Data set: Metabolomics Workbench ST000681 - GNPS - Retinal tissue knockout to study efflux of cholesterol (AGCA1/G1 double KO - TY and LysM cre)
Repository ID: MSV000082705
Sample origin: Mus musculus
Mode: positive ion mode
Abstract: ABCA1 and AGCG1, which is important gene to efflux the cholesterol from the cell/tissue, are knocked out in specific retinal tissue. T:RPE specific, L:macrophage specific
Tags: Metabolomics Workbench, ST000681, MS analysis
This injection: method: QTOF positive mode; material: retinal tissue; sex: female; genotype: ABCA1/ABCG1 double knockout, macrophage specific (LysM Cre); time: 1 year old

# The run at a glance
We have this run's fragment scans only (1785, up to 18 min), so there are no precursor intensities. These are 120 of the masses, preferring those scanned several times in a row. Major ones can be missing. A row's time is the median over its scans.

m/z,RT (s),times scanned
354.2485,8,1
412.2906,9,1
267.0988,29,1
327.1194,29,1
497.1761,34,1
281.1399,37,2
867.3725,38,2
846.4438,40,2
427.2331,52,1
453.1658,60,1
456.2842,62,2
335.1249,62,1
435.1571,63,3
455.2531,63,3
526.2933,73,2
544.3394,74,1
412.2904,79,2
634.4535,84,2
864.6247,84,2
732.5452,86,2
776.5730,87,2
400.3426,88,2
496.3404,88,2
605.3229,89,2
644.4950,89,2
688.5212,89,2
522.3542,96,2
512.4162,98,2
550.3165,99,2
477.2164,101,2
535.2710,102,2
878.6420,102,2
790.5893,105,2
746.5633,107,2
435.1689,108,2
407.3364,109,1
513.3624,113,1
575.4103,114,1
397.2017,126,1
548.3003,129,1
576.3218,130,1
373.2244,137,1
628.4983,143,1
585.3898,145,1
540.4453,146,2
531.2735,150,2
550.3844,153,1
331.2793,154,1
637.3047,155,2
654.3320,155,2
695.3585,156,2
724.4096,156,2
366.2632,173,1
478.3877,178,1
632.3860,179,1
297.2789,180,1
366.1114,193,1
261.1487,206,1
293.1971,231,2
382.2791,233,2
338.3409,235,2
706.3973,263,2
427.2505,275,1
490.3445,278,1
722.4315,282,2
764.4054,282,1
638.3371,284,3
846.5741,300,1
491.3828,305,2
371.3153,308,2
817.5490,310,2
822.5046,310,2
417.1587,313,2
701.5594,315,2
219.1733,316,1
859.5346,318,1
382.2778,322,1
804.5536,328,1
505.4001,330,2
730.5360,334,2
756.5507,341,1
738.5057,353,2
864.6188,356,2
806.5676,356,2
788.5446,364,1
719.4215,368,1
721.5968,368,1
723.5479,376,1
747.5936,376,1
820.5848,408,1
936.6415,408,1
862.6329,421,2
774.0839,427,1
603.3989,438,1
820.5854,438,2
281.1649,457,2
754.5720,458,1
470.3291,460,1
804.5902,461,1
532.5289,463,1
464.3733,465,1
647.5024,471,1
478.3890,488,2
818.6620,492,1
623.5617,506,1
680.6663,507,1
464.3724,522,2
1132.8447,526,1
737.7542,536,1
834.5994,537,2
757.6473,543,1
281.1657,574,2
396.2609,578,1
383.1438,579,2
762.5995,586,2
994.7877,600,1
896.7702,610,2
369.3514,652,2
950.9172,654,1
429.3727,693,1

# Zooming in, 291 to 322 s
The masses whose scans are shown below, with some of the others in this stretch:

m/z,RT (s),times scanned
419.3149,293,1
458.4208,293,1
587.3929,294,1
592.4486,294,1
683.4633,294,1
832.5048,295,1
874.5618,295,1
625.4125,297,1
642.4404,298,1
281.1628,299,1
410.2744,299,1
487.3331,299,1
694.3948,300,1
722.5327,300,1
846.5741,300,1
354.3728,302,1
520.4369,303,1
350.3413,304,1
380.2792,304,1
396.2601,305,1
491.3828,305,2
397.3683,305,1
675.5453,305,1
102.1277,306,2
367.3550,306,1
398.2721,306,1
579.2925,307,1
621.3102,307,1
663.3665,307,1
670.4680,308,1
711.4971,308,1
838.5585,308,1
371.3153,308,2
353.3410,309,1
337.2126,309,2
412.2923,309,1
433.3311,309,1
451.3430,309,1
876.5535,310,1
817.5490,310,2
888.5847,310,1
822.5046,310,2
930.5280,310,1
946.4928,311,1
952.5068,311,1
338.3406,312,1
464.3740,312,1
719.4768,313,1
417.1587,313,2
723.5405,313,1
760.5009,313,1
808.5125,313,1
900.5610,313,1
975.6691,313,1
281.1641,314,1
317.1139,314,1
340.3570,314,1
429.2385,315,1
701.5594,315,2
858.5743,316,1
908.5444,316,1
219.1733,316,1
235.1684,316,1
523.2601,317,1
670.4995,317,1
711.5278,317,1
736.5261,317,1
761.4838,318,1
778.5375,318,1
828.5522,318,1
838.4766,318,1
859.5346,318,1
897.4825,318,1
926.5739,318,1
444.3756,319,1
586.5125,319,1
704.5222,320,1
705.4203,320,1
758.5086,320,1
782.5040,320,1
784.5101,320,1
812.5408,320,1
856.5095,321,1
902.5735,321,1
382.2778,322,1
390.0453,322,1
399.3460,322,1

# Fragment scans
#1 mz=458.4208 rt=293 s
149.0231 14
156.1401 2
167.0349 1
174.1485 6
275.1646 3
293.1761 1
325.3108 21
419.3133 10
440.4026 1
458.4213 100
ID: The ion is C27H56NO4+.

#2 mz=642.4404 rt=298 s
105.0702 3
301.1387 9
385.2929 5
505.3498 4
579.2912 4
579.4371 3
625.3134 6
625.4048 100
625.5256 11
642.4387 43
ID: Ion formula probably C38H60NO7+. (p = 0.51).
Chance of each structure for C38H56O7 [M+NH4]+:
CCCCCCCCCCCCCCCC(=O)OCC(O)C1OC(c2ccc(C)cc2)OC2COC(c3ccc(C)cc3)OC21 (in silico): 0.10
not listed: 0.90
Peak assignments:
m/z 385.2929 C22H41O5+
m/z 505.3498 C30H49O6+
m/z 625.4048 C38H57O7+ (NH3 lost)
m/z 642.4387 C38H60NO7+ (precursor)

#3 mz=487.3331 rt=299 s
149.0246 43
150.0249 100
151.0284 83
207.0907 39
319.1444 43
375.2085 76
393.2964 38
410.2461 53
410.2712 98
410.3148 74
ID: Unassigned.

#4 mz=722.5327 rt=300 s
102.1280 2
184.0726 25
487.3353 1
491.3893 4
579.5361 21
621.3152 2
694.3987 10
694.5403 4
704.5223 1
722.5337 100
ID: Tentatively the lipid PS O-32:0 (C38H76NO9P, [M+H]+). (p = 0.51).
Peak assignments:
m/z 102.1280 C6H16N+
m/z 184.0726 C5H15NO4P+
m/z 487.3353 C23H52O8P+
m/z 579.5361 C37H71O4+
m/z 694.5403 C37H77NO8P+ (CO lost)
m/z 722.5337 C38H77NO9P+ (precursor)

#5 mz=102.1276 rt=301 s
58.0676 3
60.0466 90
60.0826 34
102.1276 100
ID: Ion formula probably C6H16N+. Much of the strong signal is not assigned to this ion.

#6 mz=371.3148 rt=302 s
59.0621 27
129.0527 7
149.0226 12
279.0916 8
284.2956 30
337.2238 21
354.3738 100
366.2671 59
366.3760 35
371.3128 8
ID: Ion formula probably C22H43O4+. This spectrum alone may not be enough to confirm it. Much of the strong signal is not assigned to this ion.

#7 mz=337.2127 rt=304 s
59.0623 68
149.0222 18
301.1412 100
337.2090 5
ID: Reads as metal adduct ion. (p = 0.54)

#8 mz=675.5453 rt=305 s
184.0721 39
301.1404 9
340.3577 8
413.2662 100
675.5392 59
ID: The ion is C37H76N2O6P+. Much of the strong signal is not assigned to this ion.

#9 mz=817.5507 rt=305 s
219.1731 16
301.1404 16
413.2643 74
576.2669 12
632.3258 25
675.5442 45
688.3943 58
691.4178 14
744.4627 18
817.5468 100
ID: Ion formula probably C48H73N4O7+. This scan alone may not settle the call. (p = 0.69).
Peak assignments:
m/z 219.1731 C15H23O+
m/z 301.1404 C13H21N2O6+
m/z 413.2643 C21H37N2O6+
m/z 576.2669 C32H38N3O7+
m/z 688.3943 C40H54N3O7+
m/z 817.5468 C48H73N4O7+ (precursor)

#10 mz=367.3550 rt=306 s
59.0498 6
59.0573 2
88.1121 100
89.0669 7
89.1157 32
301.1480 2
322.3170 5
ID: Ion formula probably C24H47O2+. Much of the strong signal is not assigned to this ion.

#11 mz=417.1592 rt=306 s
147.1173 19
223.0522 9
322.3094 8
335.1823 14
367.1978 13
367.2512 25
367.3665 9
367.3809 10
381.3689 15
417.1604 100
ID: Low-mass fragments fit 147.1173 C11H15+.

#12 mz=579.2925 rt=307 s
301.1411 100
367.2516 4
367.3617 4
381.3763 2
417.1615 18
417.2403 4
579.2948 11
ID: Ion formula probably C32H44NaO8+. (p = 0.70).
Peak assignments:
m/z 417.2403 C26H34NaO3+
m/z 579.2948 C32H44NaO8+ (precursor)

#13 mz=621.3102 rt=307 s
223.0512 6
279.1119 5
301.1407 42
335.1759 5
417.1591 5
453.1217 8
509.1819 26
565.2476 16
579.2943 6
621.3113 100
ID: Losses from the precursor: C4H8 to 565.2476. Formula candidates: C27H50NaO14+, score 0.13.

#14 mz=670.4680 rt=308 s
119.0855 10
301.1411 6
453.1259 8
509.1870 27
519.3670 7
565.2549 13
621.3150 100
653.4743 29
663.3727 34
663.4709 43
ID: Ion formula probably C40H64NO7+. This scan alone may not settle the call. Much of the strong signal is not assigned to this ion.

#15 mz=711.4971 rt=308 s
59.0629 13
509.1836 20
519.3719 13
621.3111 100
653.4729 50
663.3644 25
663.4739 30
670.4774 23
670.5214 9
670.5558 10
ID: Ion formula probably C40H72O8P+. Another ion of the same compound would help confirm this. Much of the strong signal is not assigned to this ion.

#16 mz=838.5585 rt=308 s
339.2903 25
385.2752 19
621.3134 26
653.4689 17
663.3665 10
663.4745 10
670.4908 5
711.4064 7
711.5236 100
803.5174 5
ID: Ion formula probably C46H81NO10P+.

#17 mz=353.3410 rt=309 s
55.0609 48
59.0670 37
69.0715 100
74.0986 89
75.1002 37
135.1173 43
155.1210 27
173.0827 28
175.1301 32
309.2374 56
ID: Ion formula probably C23H45O2+.

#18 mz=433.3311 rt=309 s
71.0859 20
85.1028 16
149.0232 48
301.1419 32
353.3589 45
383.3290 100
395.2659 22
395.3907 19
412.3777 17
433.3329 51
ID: Ion C27H45O4+, likely [M+H]+ of C27H44O4; structure open.

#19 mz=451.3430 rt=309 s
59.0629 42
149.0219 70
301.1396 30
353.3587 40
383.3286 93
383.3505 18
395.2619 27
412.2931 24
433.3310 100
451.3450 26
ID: Ion formula probably C27H47O5+.

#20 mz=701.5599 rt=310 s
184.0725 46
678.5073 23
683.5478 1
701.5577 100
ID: Lipid SM 34:2;O2 (C39H77N2O6P, [M+H]+); chains and positions are not fixed. (p = 0.99).
Peak assignments:
m/z 184.0725 C5H15NO4P+
m/z 701.5577 C39H78N2O6P+ (precursor)

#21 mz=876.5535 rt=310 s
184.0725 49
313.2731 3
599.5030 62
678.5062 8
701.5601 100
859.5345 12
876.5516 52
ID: Ion formula probably C45H83NO13P+. This scan alone may not settle the call. (p = 0.65).
Peak assignments:
m/z 184.0725 C5H15NO4P+
m/z 599.5030 C39H67O4+
m/z 701.5601 C44H78O4P+
m/z 859.5345 C45H80O13P+ (NH3 lost)
m/z 876.5516 C45H83NO13P+ (precursor)

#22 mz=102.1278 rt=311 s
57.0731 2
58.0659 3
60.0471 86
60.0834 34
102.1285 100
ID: Ion formula probably C6H16N+.

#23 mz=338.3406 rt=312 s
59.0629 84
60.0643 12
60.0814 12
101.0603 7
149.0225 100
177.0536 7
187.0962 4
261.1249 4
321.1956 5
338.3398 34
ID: Low-mass fragments fit 101.0603 C5H9O2+, 60.0814 C3H10N+.

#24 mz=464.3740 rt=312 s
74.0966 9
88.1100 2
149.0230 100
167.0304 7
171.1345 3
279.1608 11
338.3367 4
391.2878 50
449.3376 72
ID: Ion formula probably C28H50NO4+. Another ion of the same compound would help confirm this.

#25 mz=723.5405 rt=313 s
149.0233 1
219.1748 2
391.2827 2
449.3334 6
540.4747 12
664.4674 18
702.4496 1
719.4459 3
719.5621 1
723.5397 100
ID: Appears at about the same time as scan 20, and together they fit one molecule, C39H77N2O6P, as [M+H]+ there and [M+Na]+ here. That would make the ion C39H77N2NaO6P+.
Peak assignments:
m/z 219.1748 C15H23O+
m/z 664.4674 C36H68NNaO6P+ (C3H9N lost)
m/z 723.5397 C39H77N2NaO6P+ (precursor)

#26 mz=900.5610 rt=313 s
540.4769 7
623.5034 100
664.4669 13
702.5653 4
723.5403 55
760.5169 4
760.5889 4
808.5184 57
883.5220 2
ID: The ion is C47H83NO13P+. (p = 0.92).
Peak assignments:
m/z 540.4769 C36H62NO2+
m/z 664.4669 C38H67NO6P+
m/z 723.5403 C42H75O9+

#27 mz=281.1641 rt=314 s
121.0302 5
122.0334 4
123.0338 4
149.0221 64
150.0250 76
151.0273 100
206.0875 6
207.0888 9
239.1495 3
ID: Ion formula probably C16H23O4+. What was isolated is the M+2 isotope of that ion.

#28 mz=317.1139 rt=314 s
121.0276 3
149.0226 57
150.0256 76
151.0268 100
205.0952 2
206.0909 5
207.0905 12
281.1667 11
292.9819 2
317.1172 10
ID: The ion is C16H22KO4+. Much of the strong signal is not assigned to this ion.

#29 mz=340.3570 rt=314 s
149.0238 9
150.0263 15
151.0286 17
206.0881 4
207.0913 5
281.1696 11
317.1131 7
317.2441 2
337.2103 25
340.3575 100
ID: Ion formula probably C22H46NO+. This spectrum alone may not be enough to confirm it.

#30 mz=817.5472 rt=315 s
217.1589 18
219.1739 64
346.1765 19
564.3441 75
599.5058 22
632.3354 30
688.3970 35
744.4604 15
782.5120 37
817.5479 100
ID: Ion C48H73N4O7+, likely [M+NH4]+ of C48H69N3O7; structure open. (p = 0.74).
Chance of each structure for C48H69N3O7 [M+NH4]+:
CC(C)(C)c1cc(Cn2c(=O)n(Cc3cc(C(C)(C)C)c(O)c(C(C)(C)C)c3)c(=O)n(C(O)c3cc(C(C)(C)C)c(O)c(C(C)(C)C)c3)c2=O)cc(C(C)(C)C)c1O (in silico): 0.12
CC(C)(C)c1cc(Cn2c(=O)n(Cc3cc(C(C)(C)C)c(O)c(C(C)(C)C)c3)c(=O)n(Cc3cc(C(C)(C)C)c(O)c(C(C)(C)CO)c3)c2=O)cc(C(C)(C)C)c1O (in silico): 0.04
not listed: 0.84
Peak assignments:
m/z 217.1589 C15H21O+
m/z 219.1739 C15H23O+
m/z 346.1765 C18H24N3O4+
m/z 564.3441 C33H46N3O5+
m/z 632.3354 C36H46N3O7+
m/z 688.3970 C40H54N3O7+
m/z 744.4604 C44H62N3O7+ (C4H11N lost)
m/z 782.5120 C48H68N3O6+ (H2O + NH3 lost)
m/z 817.5479 C48H73N4O7+ (precursor)

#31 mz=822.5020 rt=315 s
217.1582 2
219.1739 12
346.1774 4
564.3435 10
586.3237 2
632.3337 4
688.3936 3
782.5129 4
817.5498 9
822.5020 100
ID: Elutes with scan 30, and the two masses fit one molecule, C48H69N3O7, as [M+NH4]+ there and [M+Na]+ here. That would make the ion C48H69N3NaO7+.
Chance of each structure for C48H69N3O7 [M+Na]+:
CC(C)(C)c1cc(Cn2c(=O)n(Cc3cc(C(C)(C)C)c(O)c(C(C)(C)C)c3)c(=O)n(C(O)c3cc(C(C)(C)C)c(O)c(C(C)(C)C)c3)c2=O)cc(C(C)(C)C)c1O (in silico): 0.05
CC(C)(C)c1cc(Cn2c(=O)n(Cc3cc(C(C)(C)C)c(O)c(C(C)(C)C)c3)c(=O)n(Cc3cc(C(C)(C)C)c(O)c(C(C)(C)CO)c3)c2=O)cc(C(C)(C)C)c1O (in silico): 0.05
CC(C)(C)c1cc(Cn2c(=O)n(Cc3cc(C(C)(C)C)c(O)c(C(C)(C)C)c3)c(=O)n(Cc3cc(C(C)(C)C)c(O)c(C(C)(C)C)c3O)c2=O)cc(C(C)(C)C)c1O (in silico): 0.03
not listed: 0.87
Peak assignments:
m/z 217.1582 C15H21O+
m/z 219.1739 C15H23O+
m/z 782.5129 C48H68N3O6+ (HNaO lost)
m/z 822.5020 C48H69N3NaO7+ (precursor)

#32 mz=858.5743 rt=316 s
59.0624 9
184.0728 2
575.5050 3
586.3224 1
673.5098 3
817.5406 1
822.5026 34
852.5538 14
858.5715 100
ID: Ion formula probably C50H76N5O7+. Another ion of the same compound would help confirm this.

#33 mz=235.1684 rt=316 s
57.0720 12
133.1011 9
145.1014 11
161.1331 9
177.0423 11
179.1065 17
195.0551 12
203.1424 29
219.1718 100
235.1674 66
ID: The ion is C15H23O2+. This scan alone may not settle the call. Much of the strong signal is not assigned to this ion.

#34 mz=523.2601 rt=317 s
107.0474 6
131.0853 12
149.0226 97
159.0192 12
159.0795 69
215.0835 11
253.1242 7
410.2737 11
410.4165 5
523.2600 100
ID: Ion formula probably C31H40O5P+.

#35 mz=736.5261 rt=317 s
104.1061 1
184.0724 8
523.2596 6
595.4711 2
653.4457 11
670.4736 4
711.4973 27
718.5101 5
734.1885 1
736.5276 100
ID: Ion formula probably C42H75NO7P+. This scan alone may not settle the call.

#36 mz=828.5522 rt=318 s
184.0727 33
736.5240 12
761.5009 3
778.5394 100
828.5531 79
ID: Ion C48H79NO8P+, likely [M+H]+ of C48H78NO8P; structure open. (p = 0.74).
Peak assignments:
m/z 184.0727 C5H15NO4P+
m/z 736.5240 C42H75NO7P+ (C6H4O lost)
m/z 778.5394 C44H77NO8P+ (C4H2 lost)
m/z 828.5531 C48H79NO8P+ (precursor)

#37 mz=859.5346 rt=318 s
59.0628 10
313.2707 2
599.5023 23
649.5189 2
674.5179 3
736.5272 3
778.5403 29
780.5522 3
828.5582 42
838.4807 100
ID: Ion formula probably C45H80O13P+. Another ion of the same compound would help confirm this.

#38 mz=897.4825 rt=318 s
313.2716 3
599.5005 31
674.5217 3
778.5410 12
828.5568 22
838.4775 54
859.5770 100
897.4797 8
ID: Ion formula probably C45H79KO13P+. Another ion of the same compound would help confirm this. Much of the strong signal is not assigned to this ion.

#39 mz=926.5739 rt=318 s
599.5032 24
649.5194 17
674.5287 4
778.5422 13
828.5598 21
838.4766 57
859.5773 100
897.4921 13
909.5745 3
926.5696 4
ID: Ion formula probably C49H85NO13P+.

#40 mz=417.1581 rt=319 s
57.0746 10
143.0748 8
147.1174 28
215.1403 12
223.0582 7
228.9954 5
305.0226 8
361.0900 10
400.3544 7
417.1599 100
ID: Ion formula probably C21H31Cl2O4+. This scan alone may not settle the call.

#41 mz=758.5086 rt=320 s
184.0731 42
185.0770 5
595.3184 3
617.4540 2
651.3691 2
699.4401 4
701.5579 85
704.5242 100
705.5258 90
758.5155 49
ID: Ion formula probably C42H74NNaO7P+. Another ion of the same compound would help confirm this. Much of the strong signal is not assigned to this ion.

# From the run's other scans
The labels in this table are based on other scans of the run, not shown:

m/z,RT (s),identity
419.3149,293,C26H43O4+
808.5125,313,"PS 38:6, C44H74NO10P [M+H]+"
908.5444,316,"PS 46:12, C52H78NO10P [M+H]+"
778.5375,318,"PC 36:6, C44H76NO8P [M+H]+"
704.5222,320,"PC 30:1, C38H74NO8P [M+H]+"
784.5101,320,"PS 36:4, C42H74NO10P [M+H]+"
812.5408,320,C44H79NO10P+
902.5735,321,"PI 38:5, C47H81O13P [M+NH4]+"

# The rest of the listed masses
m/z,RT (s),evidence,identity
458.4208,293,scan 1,probably C27H56NO4+
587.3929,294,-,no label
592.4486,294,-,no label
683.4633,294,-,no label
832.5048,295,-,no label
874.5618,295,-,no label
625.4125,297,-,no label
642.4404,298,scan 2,tentatively C38H60NO7+
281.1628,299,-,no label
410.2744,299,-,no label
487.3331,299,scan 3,no label
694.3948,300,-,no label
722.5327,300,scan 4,"tentatively PS O-32:0, C38H76NO9P [M+H]+"
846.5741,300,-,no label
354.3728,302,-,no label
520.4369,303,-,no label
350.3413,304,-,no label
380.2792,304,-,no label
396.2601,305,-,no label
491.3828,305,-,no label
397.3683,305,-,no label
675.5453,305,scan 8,probably C37H76N2O6P+ (the spectrum may be mixed)
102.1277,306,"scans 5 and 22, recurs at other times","tentatively C6H16N+ (the spectrum may be mixed) (perhaps background, or a peak's tail)"
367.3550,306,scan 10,tentatively C24H47O2+ (the spectrum may be mixed)
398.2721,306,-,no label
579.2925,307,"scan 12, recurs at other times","tentatively C32H44NaO8+ (perhaps background, or a peak's tail)"
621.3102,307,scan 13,no label
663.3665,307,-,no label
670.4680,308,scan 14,tentatively C40H64NO7+ (the spectrum may be mixed)
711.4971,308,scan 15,tentatively C40H72O8P+ (the spectrum may be mixed)
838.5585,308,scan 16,tentatively C46H81NO10P+
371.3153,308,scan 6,tentatively C22H43O4+ (the spectrum may be mixed)
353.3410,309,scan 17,tentatively C23H45O2+
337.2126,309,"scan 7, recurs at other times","probably a metal adduct ion (perhaps background, or a peak's tail)"
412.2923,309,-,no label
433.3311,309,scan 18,probably C27H44O4 [M+H]+
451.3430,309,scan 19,tentatively C27H47O5+
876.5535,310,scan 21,tentatively C45H83NO13P+
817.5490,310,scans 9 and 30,probably C48H69N3O7 [M+NH4]+
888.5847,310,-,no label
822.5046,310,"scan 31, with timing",probably [M+Na]+ of the molecule that gives 817.5490 (C48H69N3O7)
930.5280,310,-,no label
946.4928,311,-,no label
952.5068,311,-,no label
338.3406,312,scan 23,no label
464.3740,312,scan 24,tentatively C28H50NO4+
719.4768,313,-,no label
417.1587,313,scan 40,tentatively C21H31Cl2O4+
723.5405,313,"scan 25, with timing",probably [M+Na]+ of the molecule that gives 701.5594 (SM 34:2;O2)
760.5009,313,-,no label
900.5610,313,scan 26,C47H83NO13P+
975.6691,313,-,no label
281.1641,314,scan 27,perhaps an isotope peak of C16H23O4+
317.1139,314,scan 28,probably C16H22KO4+ (the spectrum may be mixed)
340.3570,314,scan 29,tentatively C22H46NO+
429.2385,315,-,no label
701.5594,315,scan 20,"SM 34:2;O2, C39H77N2O6P [M+H]+"
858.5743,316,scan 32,tentatively C50H76N5O7+
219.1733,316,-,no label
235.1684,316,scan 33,probably C15H23O2+ (the spectrum may be mixed)
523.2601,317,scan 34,tentatively C31H40O5P+
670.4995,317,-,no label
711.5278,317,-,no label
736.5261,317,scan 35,tentatively C42H75NO7P+
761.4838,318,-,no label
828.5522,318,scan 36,probably C48H78NO8P [M+H]+
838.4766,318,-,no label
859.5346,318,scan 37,tentatively C45H80O13P+
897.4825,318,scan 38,tentatively C45H79KO13P+ (the spectrum may be mixed)
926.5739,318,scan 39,tentatively C49H85NO13P+
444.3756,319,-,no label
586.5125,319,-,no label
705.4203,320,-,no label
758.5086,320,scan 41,tentatively C42H74NNaO7P+ (the spectrum may be mixed)
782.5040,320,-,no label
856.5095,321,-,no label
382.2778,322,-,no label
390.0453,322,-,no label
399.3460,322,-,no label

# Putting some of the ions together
- At 310 s, 2 masses probably come from one molecule, C48H69N3O7: 817.5490 [M+NH4]+ and 822.5046 [M+Na]+.
- At 315 s, 2 masses probably come from one molecule, SM 34:2;O2 (C39H77N2O6P): 701.5594 [M+H]+ and 723.5405 [M+Na]+.